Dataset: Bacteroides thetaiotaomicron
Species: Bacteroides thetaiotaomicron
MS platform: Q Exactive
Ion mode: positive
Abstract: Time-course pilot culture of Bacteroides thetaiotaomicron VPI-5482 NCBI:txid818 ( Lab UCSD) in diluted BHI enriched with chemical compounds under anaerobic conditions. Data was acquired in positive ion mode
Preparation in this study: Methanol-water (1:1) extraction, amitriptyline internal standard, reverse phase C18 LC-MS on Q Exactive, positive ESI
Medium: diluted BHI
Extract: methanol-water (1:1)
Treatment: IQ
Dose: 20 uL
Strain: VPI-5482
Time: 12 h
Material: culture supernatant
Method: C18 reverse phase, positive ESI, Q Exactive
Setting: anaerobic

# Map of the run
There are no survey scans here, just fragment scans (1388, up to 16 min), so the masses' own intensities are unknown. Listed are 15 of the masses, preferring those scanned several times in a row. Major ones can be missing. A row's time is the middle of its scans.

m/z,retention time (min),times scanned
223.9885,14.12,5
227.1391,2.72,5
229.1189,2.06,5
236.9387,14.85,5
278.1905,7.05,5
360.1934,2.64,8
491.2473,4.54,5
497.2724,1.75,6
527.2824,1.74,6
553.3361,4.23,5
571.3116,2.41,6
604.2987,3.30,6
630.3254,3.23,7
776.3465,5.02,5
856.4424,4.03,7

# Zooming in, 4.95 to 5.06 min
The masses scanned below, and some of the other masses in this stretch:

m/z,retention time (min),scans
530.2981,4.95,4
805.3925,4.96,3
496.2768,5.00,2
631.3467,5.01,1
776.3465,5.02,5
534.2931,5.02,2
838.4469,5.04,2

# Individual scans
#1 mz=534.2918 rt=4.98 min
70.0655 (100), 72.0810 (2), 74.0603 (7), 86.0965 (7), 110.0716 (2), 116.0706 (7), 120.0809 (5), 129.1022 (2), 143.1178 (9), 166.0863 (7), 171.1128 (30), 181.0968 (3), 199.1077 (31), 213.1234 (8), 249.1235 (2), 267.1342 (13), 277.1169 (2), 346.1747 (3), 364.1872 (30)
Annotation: C26H40N5O7+; most likely C26H39N5O7 as [M+H]+. No structure assigned. Confidence 0.99. Class: Polypeptides.
Peak formulas, by exact mass:
  m/z 364.1872 C18H26N3O5+
  m/z 267.1342 C13H19N2O4+
  m/z 213.1234 C10H17N2O3+
  m/z 199.1077 C9H15N2O3+
  m/z 171.1128 C8H15N2O2+
  m/z 166.0863 C9H12NO2+
  m/z 143.1178 C7H15N2O+
  m/z 120.0809 C8H10N+
  m/z 116.0706 C5H10NO2+
  m/z 86.0965 C5H12N+
  m/z 74.0603 C3H8NO+
  m/z 70.0655 C4H8N+

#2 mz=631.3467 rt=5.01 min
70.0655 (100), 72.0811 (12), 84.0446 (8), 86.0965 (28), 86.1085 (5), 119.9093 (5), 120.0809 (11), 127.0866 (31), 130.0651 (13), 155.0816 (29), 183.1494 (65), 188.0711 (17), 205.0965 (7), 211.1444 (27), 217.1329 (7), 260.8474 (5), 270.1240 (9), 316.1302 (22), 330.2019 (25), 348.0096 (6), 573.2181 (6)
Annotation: C31H47N6O8+; most likely C31H46N6O8 as [M+H]+. No structure assigned. Confidence 0.97. Class: Polypeptides.
Peak formulas, by exact mass:
  m/z 330.2019 C15H28N3O5+
  m/z 316.1302 C16H18N3O4+
  m/z 270.1240 C15H16N3O2+
  m/z 217.1329 C13H17N2O+
  m/z 211.1444 C11H19N2O2+
  m/z 205.0965 C11H13N2O2+
  m/z 188.0711 C11H10NO2+
  m/z 183.1494 C10H19N2O+
  m/z 155.0816 C7H11N2O2+
  m/z 130.0651 C9H8N+
  m/z 127.0866 C6H11N2O+
  m/z 120.0809 C8H10N+
  m/z 86.0965 C5H12N+
  m/z 84.0446 C4H6NO+
  m/z 72.0811 C4H10N+
  m/z 70.0655 C4H8N+
Possible structures for C31H46N6O8 [M+H]+ (probability):
  CC(C)CC(NC(=O)C1CCCN1C(=O)C(Cc1ccccc1)NC(=O)C1CCCN1C(=O)CN)C(=O)NC(C(=O)O)C(C)O (in silico) (0.06)
  CCC(C)C(NC(=O)C1CCCN1C(=O)C(Cc1ccccc1)NC(=O)C1CCCN1C(=O)CN)C(=O)NC(C(=O)O)C(C)O (in silico) (0.04)
  other (0.90)

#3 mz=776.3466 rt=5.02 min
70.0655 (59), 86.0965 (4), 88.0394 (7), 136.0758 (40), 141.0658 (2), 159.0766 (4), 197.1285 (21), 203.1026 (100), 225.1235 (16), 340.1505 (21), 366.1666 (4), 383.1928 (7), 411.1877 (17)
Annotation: The ion is C35H50N7O13+. Confidence 0.96. Class: Polypeptides.
Peak formulas, by exact mass:
  m/z 383.1928 C17H27N4O6+
  m/z 340.1505 C15H22N3O6+
  m/z 225.1235 C11H17N2O3+
  m/z 203.1026 C8H15N2O4+
  m/z 197.1285 C10H17N2O2+
  m/z 159.0766 C6H11N2O3+
  m/z 136.0758 C8H10NO+
  m/z 88.0394 C3H6NO2+
  m/z 70.0655 C4H8N+

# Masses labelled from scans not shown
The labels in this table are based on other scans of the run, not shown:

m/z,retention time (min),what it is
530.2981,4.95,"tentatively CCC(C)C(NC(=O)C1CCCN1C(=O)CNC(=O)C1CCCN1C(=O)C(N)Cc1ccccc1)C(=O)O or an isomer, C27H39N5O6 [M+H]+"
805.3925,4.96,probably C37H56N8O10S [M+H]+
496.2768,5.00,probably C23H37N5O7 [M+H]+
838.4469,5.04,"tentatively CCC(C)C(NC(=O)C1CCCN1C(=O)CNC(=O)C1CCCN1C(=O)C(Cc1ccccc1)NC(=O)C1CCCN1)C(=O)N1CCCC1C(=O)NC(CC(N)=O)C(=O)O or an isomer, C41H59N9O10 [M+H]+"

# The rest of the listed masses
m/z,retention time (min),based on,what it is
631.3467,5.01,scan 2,probably C31H46N6O8 [M+H]+
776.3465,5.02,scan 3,C35H50N7O13+
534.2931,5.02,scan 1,probably C26H39N5O7 [M+H]+